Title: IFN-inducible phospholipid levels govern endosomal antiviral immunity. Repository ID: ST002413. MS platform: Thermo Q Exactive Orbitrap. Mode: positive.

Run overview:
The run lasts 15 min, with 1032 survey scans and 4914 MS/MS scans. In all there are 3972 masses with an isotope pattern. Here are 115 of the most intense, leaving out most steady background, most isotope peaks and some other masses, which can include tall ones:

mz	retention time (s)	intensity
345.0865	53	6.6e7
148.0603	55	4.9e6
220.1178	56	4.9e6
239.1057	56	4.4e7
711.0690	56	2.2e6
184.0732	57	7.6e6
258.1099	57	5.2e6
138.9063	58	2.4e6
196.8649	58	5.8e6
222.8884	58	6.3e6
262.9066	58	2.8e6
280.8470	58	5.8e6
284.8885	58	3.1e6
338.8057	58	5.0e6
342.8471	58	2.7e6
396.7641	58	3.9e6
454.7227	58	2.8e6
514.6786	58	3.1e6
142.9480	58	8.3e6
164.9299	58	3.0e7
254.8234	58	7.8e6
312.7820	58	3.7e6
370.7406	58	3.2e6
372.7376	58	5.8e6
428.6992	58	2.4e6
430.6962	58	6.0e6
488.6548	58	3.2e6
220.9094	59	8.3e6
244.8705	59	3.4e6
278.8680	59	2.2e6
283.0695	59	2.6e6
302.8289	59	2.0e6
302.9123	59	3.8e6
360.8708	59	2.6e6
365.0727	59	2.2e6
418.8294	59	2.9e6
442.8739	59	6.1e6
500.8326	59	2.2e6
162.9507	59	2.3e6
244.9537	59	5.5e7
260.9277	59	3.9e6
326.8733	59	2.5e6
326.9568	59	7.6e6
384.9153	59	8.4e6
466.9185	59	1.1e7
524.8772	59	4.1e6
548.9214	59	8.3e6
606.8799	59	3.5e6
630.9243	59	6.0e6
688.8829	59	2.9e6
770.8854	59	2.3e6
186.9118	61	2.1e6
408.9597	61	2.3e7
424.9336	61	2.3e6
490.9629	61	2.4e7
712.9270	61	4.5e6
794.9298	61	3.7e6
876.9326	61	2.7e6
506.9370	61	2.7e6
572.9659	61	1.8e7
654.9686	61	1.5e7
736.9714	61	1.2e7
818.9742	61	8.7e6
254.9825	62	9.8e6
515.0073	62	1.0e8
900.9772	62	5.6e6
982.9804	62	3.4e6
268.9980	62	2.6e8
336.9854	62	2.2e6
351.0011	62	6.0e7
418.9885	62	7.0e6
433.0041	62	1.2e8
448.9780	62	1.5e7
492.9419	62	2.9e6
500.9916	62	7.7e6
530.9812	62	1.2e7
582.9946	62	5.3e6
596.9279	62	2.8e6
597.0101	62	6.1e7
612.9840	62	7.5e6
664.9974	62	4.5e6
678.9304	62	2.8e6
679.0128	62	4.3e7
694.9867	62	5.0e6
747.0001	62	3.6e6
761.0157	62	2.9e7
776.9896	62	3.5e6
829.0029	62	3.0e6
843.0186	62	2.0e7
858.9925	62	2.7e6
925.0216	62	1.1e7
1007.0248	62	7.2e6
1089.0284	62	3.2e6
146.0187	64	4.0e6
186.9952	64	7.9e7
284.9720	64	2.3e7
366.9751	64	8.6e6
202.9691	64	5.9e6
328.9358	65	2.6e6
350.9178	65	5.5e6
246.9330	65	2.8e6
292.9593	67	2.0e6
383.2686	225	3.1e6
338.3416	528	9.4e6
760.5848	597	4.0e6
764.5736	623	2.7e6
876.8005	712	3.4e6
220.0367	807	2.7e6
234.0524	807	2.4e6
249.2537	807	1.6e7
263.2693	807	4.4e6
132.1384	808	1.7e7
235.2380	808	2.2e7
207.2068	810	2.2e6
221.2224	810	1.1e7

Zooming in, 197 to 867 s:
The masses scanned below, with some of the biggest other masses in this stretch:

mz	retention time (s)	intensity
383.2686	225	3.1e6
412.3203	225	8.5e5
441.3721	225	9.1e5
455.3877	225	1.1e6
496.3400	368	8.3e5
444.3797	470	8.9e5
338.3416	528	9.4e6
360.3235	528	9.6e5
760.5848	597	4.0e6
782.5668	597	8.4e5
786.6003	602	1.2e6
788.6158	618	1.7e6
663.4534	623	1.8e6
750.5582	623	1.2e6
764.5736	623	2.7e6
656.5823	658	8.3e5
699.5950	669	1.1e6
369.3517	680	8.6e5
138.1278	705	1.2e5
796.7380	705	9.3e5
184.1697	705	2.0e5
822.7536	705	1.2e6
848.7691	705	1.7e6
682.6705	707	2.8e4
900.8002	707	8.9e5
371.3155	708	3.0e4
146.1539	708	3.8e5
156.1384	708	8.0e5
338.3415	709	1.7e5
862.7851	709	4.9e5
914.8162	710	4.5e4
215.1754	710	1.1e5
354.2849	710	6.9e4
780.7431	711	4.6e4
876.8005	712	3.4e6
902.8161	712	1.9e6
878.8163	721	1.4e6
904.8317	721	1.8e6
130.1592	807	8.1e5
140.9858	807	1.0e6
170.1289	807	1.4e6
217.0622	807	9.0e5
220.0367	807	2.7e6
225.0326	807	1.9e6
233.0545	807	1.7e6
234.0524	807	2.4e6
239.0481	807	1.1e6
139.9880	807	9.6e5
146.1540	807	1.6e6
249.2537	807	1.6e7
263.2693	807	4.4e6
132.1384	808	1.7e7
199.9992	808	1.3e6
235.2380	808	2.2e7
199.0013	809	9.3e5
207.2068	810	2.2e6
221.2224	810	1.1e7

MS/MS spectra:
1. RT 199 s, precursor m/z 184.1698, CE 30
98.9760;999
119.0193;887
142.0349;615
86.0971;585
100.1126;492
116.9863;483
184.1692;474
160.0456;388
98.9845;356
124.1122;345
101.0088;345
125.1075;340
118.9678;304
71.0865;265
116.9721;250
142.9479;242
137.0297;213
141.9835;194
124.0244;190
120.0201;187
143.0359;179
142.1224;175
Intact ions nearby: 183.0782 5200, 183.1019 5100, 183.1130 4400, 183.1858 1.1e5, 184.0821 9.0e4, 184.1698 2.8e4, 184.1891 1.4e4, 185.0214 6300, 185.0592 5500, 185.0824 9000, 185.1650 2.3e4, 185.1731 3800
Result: By mass alone: 125.1075 C7H13N2+, 124.1122 C8H14N+, 100.1126 C6H14N+, 86.0971 C5H12N+. Possible markers: 86.0971 (leucine or isoleucine immonium). The spectrum may be mixed.

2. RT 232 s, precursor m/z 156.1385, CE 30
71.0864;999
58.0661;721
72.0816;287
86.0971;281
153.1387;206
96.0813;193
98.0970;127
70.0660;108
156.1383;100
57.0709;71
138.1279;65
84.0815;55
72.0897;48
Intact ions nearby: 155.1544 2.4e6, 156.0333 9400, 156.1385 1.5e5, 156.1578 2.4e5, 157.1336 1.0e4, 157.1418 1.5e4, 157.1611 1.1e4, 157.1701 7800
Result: Ion C9H18NO+, likely [M+H]+ of C9H17NO; structure open.
Annotated peaks: 156.1383 = C9H18NO+ precursor | 138.1279 = C9H16N+ (H2O lost) | 98.0970 = C6H12N+ (C3H6O lost) | 96.0813 = C6H10N+ (C3H8O lost) | 86.0971 = C5H12N+ (C4H6O lost) | 84.0815 = C5H10N+ (C4H8O lost) | 72.0816 = C4H10N+ (C5H8O lost) | 71.0864 = C5H11+ (C4H7NO lost) | 70.0660 = C4H8N+ (C5H10O lost) | 58.0661 = C3H8N+ (C6H10O lost) | 57.0709 = C4H9+ (C5H9NO lost)

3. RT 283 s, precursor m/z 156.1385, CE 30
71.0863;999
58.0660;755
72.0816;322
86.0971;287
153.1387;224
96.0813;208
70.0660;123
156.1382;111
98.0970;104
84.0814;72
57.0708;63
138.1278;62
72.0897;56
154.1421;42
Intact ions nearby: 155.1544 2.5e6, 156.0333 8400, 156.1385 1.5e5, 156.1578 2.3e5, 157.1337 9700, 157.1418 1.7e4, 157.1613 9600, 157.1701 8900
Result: Ion C9H18NO+, likely [M+H]+ of C9H17NO; structure open.
Annotated peaks: 156.1382 = C9H18NO+ precursor | 138.1278 = C9H16N+ (H2O lost) | 98.0970 = C6H12N+ (C3H6O lost) | 96.0813 = C6H10N+ (C3H8O lost) | 86.0971 = C5H12N+ (C4H6O lost) | 84.0814 = C5H10N+ (C4H8O lost) | 72.0816 = C4H10N+ (C5H8O lost) | 71.0863 = C5H11+ (C4H7NO lost) | 70.0660 = C4H8N+ (C5H10O lost) | 58.0660 = C3H8N+ (C6H10O lost) | 57.0708 = C4H9+ (C5H9NO lost)

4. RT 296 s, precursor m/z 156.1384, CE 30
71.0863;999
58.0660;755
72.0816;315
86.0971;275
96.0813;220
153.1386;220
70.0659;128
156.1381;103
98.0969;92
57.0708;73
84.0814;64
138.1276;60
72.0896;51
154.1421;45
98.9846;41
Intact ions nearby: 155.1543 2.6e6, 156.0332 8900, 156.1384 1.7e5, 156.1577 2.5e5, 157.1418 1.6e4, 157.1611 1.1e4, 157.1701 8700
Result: Ion C9H18NO+, likely [M+H]+ of C9H17NO; structure open.
Annotated peaks: 156.1381 = C9H18NO+ precursor | 138.1276 = C9H16N+ (H2O lost) | 98.0969 = C6H12N+ (C3H6O lost) | 96.0813 = C6H10N+ (C3H8O lost) | 86.0971 = C5H12N+ (C4H6O lost) | 84.0814 = C5H10N+ (C4H8O lost) | 72.0816 = C4H10N+ (C5H8O lost) | 71.0863 = C5H11+ (C4H7NO lost) | 70.0659 = C4H8N+ (C5H10O lost) | 58.0660 = C3H8N+ (C6H10O lost) | 57.0708 = C4H9+ (C5H9NO lost)

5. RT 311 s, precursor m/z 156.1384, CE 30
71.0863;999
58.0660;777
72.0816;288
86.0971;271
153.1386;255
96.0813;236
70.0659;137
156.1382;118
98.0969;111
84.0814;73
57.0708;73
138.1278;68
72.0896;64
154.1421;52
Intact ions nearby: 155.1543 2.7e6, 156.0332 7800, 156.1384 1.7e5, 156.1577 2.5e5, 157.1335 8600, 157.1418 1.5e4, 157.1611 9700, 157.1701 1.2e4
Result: Ion C9H18NO+, likely [M+H]+ of C9H17NO; structure open.
Annotated peaks: 156.1382 = C9H18NO+ precursor | 138.1278 = C9H16N+ (H2O lost) | 98.0969 = C6H12N+ (C3H6O lost) | 96.0813 = C6H10N+ (C3H8O lost) | 86.0971 = C5H12N+ (C4H6O lost) | 84.0814 = C5H10N+ (C4H8O lost) | 72.0816 = C4H10N+ (C5H8O lost) | 71.0863 = C5H11+ (C4H7NO lost) | 70.0659 = C4H8N+ (C5H10O lost) | 58.0660 = C3H8N+ (C6H10O lost) | 57.0708 = C4H9+ (C5H9NO lost)

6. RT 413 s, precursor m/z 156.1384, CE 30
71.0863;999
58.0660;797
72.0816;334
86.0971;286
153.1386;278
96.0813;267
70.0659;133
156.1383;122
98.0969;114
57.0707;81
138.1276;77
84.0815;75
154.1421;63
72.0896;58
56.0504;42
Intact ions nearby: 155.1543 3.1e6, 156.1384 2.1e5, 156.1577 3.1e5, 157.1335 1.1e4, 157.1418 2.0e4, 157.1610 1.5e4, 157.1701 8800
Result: Ion C9H18NO+, likely [M+H]+ of C9H17NO; structure open.
Annotated peaks: 156.1383 = C9H18NO+ precursor | 138.1276 = C9H16N+ (H2O lost) | 98.0969 = C6H12N+ (C3H6O lost) | 96.0813 = C6H10N+ (C3H8O lost) | 86.0971 = C5H12N+ (C4H6O lost) | 84.0815 = C5H10N+ (C4H8O lost) | 72.0816 = C4H10N+ (C5H8O lost) | 71.0863 = C5H11+ (C4H7NO lost) | 70.0659 = C4H8N+ (C5H10O lost) | 58.0660 = C3H8N+ (C6H10O lost) | 57.0707 = C4H9+ (C5H9NO lost) | 56.0504 = C3H6N+ (C6H12O lost)

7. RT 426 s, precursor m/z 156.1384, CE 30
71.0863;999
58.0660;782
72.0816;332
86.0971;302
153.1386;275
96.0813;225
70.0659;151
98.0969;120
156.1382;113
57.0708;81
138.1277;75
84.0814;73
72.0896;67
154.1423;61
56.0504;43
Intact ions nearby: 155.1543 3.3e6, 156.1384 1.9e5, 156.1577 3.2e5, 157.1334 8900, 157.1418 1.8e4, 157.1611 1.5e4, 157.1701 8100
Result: Ion C9H18NO+, likely [M+H]+ of C9H17NO; structure open.
Annotated peaks: 156.1382 = C9H18NO+ precursor | 138.1277 = C9H16N+ (H2O lost) | 98.0969 = C6H12N+ (C3H6O lost) | 96.0813 = C6H10N+ (C3H8O lost) | 86.0971 = C5H12N+ (C4H6O lost) | 84.0814 = C5H10N+ (C4H8O lost) | 72.0816 = C4H10N+ (C5H8O lost) | 71.0863 = C5H11+ (C4H7NO lost) | 70.0659 = C4H8N+ (C5H10O lost) | 58.0660 = C3H8N+ (C6H10O lost) | 57.0708 = C4H9+ (C5H9NO lost) | 56.0504 = C3H6N+ (C6H12O lost)

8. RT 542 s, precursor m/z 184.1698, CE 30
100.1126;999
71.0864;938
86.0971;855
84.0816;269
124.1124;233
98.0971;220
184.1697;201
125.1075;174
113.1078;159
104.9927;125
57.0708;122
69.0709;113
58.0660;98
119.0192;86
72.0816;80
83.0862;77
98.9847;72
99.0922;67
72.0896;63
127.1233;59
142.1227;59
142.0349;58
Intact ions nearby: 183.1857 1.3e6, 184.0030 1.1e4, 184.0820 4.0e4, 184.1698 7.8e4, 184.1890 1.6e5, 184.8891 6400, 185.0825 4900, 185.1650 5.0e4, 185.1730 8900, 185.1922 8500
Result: Ion C11H22NO+, likely [M+H]+ of C11H21NO; structure open. The spectrum may be mixed.
Annotated peaks: 184.1697 = C11H22NO+ precursor | 142.1227 = C8H16NO+ (C3H6 lost) | 124.1124 = C8H14N+ (C3H8O lost) | 100.1126 = C6H14N+ (C5H8O lost) | 98.0971 = C6H12N+ (C5H10O lost) | 86.0971 = C5H12N+ (C6H10O lost) | 84.0816 = C5H10N+ (C6H12O lost) | 83.0862 = C6H11+ (C5H11NO lost) | 72.0816 = C4H10N+ (C7H12O lost) | 71.0864 = C5H11+ (C6H11NO lost) | 69.0709 = C5H9+ (C6H13NO lost) | 58.0660 = C3H8N+ (C8H14O lost) | 57.0708 = C4H9+ (C7H13NO lost)

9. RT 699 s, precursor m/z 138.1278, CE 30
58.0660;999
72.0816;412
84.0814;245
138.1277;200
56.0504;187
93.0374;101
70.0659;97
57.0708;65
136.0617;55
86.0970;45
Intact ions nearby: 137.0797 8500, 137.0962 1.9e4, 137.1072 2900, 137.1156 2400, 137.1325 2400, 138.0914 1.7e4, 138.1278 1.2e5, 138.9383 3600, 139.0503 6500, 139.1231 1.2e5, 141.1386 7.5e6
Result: The ion is C9H16N+.
Annotated peaks: 138.1277 = C9H16N+ precursor | 86.0970 = C5H12N+ (C4H4 lost) | 84.0814 = C5H10N+ (C4H6 lost) | 72.0816 = C4H10N+ (C5H6 lost) | 70.0659 = C4H8N+ (C5H8 lost) | 58.0660 = C3H8N+ (C6H8 lost) | 57.0708 = C4H9+ (C5H7N lost) | 56.0504 = C3H6N+ (C6H10 lost)

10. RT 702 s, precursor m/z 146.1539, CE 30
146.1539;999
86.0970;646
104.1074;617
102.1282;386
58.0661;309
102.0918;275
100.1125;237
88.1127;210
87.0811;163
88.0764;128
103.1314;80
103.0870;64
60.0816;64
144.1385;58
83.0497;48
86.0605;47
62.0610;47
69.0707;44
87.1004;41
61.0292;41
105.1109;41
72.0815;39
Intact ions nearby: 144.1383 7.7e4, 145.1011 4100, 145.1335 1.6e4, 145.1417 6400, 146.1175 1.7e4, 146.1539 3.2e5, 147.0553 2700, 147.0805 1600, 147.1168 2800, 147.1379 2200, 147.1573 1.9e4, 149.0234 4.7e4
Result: The ion is C8H20NO+.
Annotated peaks: 146.1539 = C8H20NO+ precursor | 104.1074 = C5H14NO+ (C3H6 lost) | 102.1282 = C6H16N+ (C2H4O lost) | 102.0918 = C5H12NO+ (C3H8 lost) | 100.1125 = C6H14N+ (C2H6O lost) | 88.1127 = C5H14N+ (C3H6O lost) | 88.0764 = C4H10NO+ (C4H10 lost) | 87.0811 = C5H11O+ (C3H9N lost) | 86.0970 = C5H12N+ (C3H8O lost) | 72.0815 = C4H10N+ (C4H10O lost) | 69.0707 = C5H9+ | 62.0610 = C2H8NO+ (C6H12 lost) | 60.0816 = C3H10N+ (C5H10O lost) | 58.0661 = C3H8N+ (C5H12O lost)

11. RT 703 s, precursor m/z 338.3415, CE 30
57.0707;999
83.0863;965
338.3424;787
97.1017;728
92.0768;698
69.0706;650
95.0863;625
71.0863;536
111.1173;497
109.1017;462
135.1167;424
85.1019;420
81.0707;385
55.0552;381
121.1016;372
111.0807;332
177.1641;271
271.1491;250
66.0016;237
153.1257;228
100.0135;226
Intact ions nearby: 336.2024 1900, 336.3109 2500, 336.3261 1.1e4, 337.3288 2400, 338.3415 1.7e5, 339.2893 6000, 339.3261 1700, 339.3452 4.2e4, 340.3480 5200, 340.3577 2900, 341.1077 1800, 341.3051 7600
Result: The ion is C22H44NO+.
Annotated peaks: 338.3424 = C22H44NO+ precursor | 177.1641 = C13H21+ | 135.1167 = C10H15+ | 121.1016 = C9H13+ | 111.1173 = C8H15+ | 111.0807 = C7H11O+ | 109.1017 = C8H13+ | 97.1017 = C7H13+ | 95.0863 = C7H11+ | 85.1019 = C6H13+ | 83.0863 = C6H11+ | 81.0707 = C6H9+ | 71.0863 = C5H11+ | 69.0706 = C5H9+ | 57.0707 = C4H9+ | 55.0552 = C4H7+

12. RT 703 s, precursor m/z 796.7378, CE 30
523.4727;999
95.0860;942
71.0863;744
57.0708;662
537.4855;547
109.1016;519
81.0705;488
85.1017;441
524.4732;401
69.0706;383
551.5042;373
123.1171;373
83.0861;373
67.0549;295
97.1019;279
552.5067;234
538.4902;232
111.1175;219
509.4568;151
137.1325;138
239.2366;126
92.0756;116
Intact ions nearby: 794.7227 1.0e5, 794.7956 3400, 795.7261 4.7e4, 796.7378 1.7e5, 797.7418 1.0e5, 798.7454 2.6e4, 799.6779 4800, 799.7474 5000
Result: Level 3: TG 46:0 | C49H94O6 | [M+NH4]+. Only the total of carbons and double bonds is known.
Annotated peaks: 551.5042 = C35H67O4+ | 523.4727 = C33H63O4+ | 509.4568 = C32H61O4+ | 137.1325 = C10H17+ | 123.1171 = C9H15+ | 111.1175 = C8H15+ | 109.1016 = C8H13+ | 97.1019 = C7H13+ | 95.0860 = C7H11+ | 85.1017 = C6H13+ | 83.0861 = C6H11+ | 81.0705 = C6H9+ | 71.0863 = C5H11+ | 69.0706 = C5H9+ | 67.0549 = C5H7+ | 57.0708 = C4H9+

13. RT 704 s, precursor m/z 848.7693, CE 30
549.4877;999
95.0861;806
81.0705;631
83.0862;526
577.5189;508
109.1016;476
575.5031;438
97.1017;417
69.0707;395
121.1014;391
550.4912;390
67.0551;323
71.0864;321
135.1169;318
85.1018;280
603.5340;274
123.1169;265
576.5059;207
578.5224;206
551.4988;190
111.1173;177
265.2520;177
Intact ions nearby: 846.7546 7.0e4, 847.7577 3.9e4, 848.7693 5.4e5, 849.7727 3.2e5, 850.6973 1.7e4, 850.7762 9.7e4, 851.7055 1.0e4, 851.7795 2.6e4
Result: [M+NH4]+ of TG 50:2, C53H98O6 (rule-based lipid annotation).
Annotated peaks: 549.4877 = C35H65O4+ | 135.1169 = C10H15+ | 123.1169 = C9H15+ | 121.1014 = C9H13+ | 111.1173 = C8H15+ | 109.1016 = C8H13+ | 97.1017 = C7H13+ | 95.0861 = C7H11+ | 85.1018 = C6H13+ | 83.0862 = C6H11+ | 81.0705 = C6H9+ | 71.0864 = C5H11+ | 69.0707 = C5H9+ | 67.0551 = C5H7+

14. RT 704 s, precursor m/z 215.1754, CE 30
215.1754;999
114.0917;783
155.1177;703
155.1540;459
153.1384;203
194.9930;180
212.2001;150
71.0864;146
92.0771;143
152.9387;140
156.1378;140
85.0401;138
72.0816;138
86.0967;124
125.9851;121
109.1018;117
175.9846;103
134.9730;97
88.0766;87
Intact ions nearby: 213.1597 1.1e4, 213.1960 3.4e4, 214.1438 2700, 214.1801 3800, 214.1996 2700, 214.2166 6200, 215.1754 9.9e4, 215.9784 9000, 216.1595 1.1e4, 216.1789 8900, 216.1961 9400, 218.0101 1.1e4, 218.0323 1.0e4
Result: Ion C11H23N2O2+, likely [M+H]+ of C11H22N2O2; structure open.
Candidates for C11H22N2O2 [M+H]+, with the chance of each: CC(=O)CC(C)NCCCCNC(C)=O, p=0.11 | N-(4-acetamidobutyl)pentanamide, CCCCC(=O)NCCCCNC(C)=O (in silico), p=0.06 | not listed, p=0.83
Annotated peaks: 215.1754 = C11H23N2O2+ precursor | 156.1378 = C9H18NO+ (C2H5NO lost) | 155.1540 = C9H19N2+ (C2H4O2 lost) | 155.1177 = C8H15N2O+ (C3H8O lost) | 153.1384 = C9H17N2+ (C2H6O2 lost) | 114.0917 = C6H12NO+ (C5H11NO lost) | 109.1018 = C8H13+ (C3H10N2O2 lost) | 88.0766 = C4H10NO+ (C7H13NO lost) | 86.0967 = C5H12N+ (C6H11NO2 lost) | 85.0401 = C3H5N2O+ (C8H18O lost) | 72.0816 = C4H10N+ (C7H13NO2 lost) | 71.0864 = C5H11+ (C6H12N2O2 lost)

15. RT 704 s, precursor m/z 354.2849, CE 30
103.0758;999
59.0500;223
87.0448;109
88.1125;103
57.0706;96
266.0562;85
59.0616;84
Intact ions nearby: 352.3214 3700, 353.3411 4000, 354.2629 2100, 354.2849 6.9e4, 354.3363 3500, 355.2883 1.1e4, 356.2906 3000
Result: Ion C17H40NO6+, likely [M+NH4]+ of C17H36O6; structure open.
Candidates for C17H36O6 [M+NH4]+, with the chance of each: CCCCOCCOCCOCOCCOCCOCCCC, p=0.40 | not listed, p=0.60
Annotated peaks: 103.0758 = C5H11O2+ | 87.0448 = C4H7O2+ | 59.0500 = C3H7O+ | 57.0706 = C4H9+

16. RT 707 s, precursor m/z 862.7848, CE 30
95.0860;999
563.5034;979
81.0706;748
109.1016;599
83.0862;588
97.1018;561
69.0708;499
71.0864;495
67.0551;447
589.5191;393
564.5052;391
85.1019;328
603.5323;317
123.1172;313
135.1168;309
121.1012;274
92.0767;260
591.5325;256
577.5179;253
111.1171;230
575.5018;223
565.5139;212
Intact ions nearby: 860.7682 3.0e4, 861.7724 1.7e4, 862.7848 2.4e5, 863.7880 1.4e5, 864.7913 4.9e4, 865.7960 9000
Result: [M+NH4]+ of TG 51:2, C54H100O6 (rule-based lipid annotation). Sum composition; the individual chains are not resolved.
Annotated peaks: 589.5191 = C38H69O4+ | 563.5034 = C36H67O4+ | 135.1168 = C10H15+ | 123.1172 = C9H15+ | 121.1012 = C9H13+ | 111.1171 = C8H15+ | 109.1016 = C8H13+ | 97.1018 = C7H13+ | 95.0860 = C7H11+ | 85.1019 = C6H13+ | 83.0862 = C6H11+ | 81.0706 = C6H9+ | 71.0864 = C5H11+ | 69.0708 = C5H9+ | 67.0551 = C5H7+

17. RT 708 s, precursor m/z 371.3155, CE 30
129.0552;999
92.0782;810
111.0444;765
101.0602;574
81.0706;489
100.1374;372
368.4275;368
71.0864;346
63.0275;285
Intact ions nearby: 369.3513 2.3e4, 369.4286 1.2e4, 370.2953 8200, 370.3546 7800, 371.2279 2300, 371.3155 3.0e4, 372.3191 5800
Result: The ion is C22H43O4+.
Annotated peaks: 129.0552 = C6H9O3+ | 111.0444 = C6H7O2+ | 101.0602 = C5H9O2+ | 81.0706 = C6H9+ | 71.0864 = C5H11+

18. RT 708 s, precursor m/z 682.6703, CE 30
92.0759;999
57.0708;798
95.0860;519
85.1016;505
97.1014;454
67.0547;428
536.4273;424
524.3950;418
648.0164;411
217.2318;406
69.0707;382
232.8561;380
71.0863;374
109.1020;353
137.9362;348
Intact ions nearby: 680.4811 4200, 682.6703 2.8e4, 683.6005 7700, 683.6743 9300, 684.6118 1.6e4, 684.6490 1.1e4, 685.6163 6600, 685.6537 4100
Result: Ion formula probably C43H88NO4+.
Annotated peaks: 109.1020 = C8H13+ | 97.1014 = C7H13+ | 95.0860 = C7H11+ | 85.1016 = C6H13+ | 71.0863 = C5H11+ | 69.0707 = C5H9+ | 67.0547 = C5H7+ | 57.0708 = C4H9+

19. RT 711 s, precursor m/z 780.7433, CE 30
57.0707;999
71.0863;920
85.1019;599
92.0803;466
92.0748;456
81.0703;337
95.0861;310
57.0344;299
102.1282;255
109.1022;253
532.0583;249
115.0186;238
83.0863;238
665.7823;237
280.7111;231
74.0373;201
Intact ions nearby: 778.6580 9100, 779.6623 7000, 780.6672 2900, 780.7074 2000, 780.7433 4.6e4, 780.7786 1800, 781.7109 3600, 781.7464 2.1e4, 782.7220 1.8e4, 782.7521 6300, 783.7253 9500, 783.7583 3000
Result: The ion is C49H98NO5+.
Annotated peaks: 109.1022 = C8H13+ | 95.0861 = C7H11+ | 85.1019 = C6H13+ | 83.0863 = C6H11+ | 81.0703 = C6H9+ | 71.0863 = C5H11+ | 57.0707 = C4H9+ | 57.0344 = C3H5O+

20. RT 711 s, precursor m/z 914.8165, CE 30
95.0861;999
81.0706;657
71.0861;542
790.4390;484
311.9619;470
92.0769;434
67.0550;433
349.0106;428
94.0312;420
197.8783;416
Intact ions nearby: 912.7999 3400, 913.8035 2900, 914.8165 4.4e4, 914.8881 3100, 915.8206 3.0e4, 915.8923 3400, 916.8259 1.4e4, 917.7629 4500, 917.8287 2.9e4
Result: Ion C58H108NO6+, likely [M+NH4]+ of C58H104O6; structure open.

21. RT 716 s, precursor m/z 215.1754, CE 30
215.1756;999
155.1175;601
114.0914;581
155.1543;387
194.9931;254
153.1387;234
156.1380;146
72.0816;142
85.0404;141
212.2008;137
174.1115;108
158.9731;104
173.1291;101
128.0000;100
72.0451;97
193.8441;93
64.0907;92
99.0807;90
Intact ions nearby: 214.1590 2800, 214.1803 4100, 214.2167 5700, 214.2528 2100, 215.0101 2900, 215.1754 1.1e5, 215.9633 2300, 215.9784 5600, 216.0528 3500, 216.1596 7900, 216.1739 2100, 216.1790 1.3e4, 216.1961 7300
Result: Ion C11H23N2O2+, likely [M+H]+ of C11H22N2O2; structure open.
Candidates for C11H22N2O2 [M+H]+, with the chance of each: CC(=O)CC(C)NCCCCNC(C)=O, p=0.11 | N-(4-acetamidobutyl)pentanamide, CCCCC(=O)NCCCCNC(C)=O (in silico), p=0.06 | not listed, p=0.83
Annotated peaks: 215.1756 = C11H23N2O2+ precursor | 173.1291 = C8H17N2O2+ (C3H6 lost) | 156.1380 = C9H18NO+ (C2H5NO lost) | 155.1543 = C9H19N2+ (C2H4O2 lost) | 155.1175 = C8H15N2O+ (C3H8O lost) | 153.1387 = C9H17N2+ (C2H6O2 lost) | 114.0914 = C6H12NO+ (C5H11NO lost) | 99.0807 = C6H11O+ (C5H12N2O lost) | 85.0404 = C3H5N2O+ (C8H18O lost) | 72.0816 = C4H10N+ (C7H13NO2 lost) | 72.0451 = C3H6NO+ (C8H17NO lost)

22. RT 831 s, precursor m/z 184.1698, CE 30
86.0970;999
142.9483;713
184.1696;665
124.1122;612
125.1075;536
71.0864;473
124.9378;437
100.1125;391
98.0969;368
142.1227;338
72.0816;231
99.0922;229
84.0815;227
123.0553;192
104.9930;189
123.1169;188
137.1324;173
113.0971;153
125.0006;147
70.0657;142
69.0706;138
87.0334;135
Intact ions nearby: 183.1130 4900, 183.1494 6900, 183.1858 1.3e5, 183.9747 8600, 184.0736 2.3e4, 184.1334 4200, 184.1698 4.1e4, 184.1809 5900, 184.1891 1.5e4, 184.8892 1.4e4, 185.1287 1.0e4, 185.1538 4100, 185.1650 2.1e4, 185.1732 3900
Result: Ion C11H22NO+, likely [M+H]+ of C11H21NO; structure open. The spectrum may be mixed.
Annotated peaks: 184.1696 = C11H22NO+ precursor | 142.1227 = C8H16NO+ (C3H6 lost) | 137.1324 = C10H17+ (CH5NO lost) | 124.1122 = C8H14N+ (C3H8O lost) | 123.1169 = C9H15+ (C2H7NO lost) | 113.0971 = C7H13O+ (C4H9N lost) | 100.1125 = C6H14N+ (C5H8O lost) | 98.0969 = C6H12N+ (C5H10O lost) | 86.0970 = C5H12N+ (C6H10O lost) | 84.0815 = C5H10N+ (C6H12O lost) | 72.0816 = C4H10N+ (C7H12O lost) | 71.0864 = C5H11+ (C6H11NO lost) | 70.0657 = C4H8N+ (C7H14O lost) | 69.0706 = C5H9+ (C6H13NO lost)

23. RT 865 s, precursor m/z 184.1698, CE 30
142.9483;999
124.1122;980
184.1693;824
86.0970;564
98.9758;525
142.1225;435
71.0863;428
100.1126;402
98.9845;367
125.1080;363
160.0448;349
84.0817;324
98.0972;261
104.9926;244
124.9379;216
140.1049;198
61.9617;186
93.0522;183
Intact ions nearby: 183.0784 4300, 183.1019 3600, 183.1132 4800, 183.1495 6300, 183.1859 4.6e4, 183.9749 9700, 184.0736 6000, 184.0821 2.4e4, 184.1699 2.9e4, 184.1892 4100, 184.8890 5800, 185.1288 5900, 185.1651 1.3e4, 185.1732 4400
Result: Ion C11H22NO+, likely [M+H]+ of C11H21NO; structure open. The spectrum may be mixed.

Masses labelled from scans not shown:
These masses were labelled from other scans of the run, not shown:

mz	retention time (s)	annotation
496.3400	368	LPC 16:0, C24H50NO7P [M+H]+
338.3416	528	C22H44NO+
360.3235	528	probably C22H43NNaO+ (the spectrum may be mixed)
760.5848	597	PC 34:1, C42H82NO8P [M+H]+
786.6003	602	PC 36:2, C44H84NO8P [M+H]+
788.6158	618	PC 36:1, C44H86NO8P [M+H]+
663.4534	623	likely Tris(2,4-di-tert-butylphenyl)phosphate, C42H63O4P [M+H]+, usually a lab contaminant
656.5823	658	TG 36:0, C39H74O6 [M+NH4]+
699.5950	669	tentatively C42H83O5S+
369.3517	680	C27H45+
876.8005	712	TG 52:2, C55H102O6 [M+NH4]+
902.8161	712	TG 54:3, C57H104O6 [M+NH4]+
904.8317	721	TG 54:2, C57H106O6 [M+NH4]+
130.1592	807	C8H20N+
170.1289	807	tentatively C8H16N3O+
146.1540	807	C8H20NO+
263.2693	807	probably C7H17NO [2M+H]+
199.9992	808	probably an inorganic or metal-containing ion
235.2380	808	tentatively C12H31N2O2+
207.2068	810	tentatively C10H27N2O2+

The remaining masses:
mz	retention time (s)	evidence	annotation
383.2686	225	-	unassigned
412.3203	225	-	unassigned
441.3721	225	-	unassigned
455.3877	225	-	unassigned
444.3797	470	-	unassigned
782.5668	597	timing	probably [M+Na]+ of the molecule that gives 760.5848 (PC 34:1)
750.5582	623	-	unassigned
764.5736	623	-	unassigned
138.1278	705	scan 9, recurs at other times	C9H16N+ (perhaps background, or a peak's tail)
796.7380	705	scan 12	TG 46:0, C49H94O6 [M+NH4]+
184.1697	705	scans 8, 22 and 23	probably C11H21NO [M+H]+ (the spectrum may be mixed)
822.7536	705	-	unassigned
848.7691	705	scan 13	TG 50:2, C53H98O6 [M+NH4]+
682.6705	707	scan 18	tentatively C43H88NO4+
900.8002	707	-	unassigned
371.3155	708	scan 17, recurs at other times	C22H43O4+ (perhaps background, or a peak's tail)
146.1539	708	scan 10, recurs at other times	C8H20NO+ (perhaps background, or a peak's tail)
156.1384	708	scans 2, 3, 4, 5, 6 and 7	probably C9H17NO [M+H]+
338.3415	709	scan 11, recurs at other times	C22H44NO+ (perhaps background, or a peak's tail)
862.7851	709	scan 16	TG 51:2, C54H100O6 [M+NH4]+
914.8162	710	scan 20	probably C58H104O6 [M+NH4]+
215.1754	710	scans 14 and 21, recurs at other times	probably C11H22N2O2 [M+H]+ (perhaps background, or a peak's tail)
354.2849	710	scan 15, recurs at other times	probably C17H36O6 [M+NH4]+ (perhaps background, or a peak's tail)
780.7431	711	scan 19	C49H98NO5+
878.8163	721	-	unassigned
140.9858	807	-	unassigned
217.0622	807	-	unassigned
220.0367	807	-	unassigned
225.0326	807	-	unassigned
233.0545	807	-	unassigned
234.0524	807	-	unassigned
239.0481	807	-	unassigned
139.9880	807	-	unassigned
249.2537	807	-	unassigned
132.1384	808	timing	probably [M+H]+ of the molecule that gives 263.2693 (C7H17NO)
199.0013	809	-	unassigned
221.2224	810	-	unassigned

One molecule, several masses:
- At 597 s, 2 masses probably come from one molecule, PC 34:1 (C42H82NO8P): 760.5848 [M+H]+ and 782.5668 [M+Na]+.
- At 807 s, 2 masses probably come from one molecule, C7H17NO: 263.2693 [2M+H]+ and 132.1384 [M+H]+.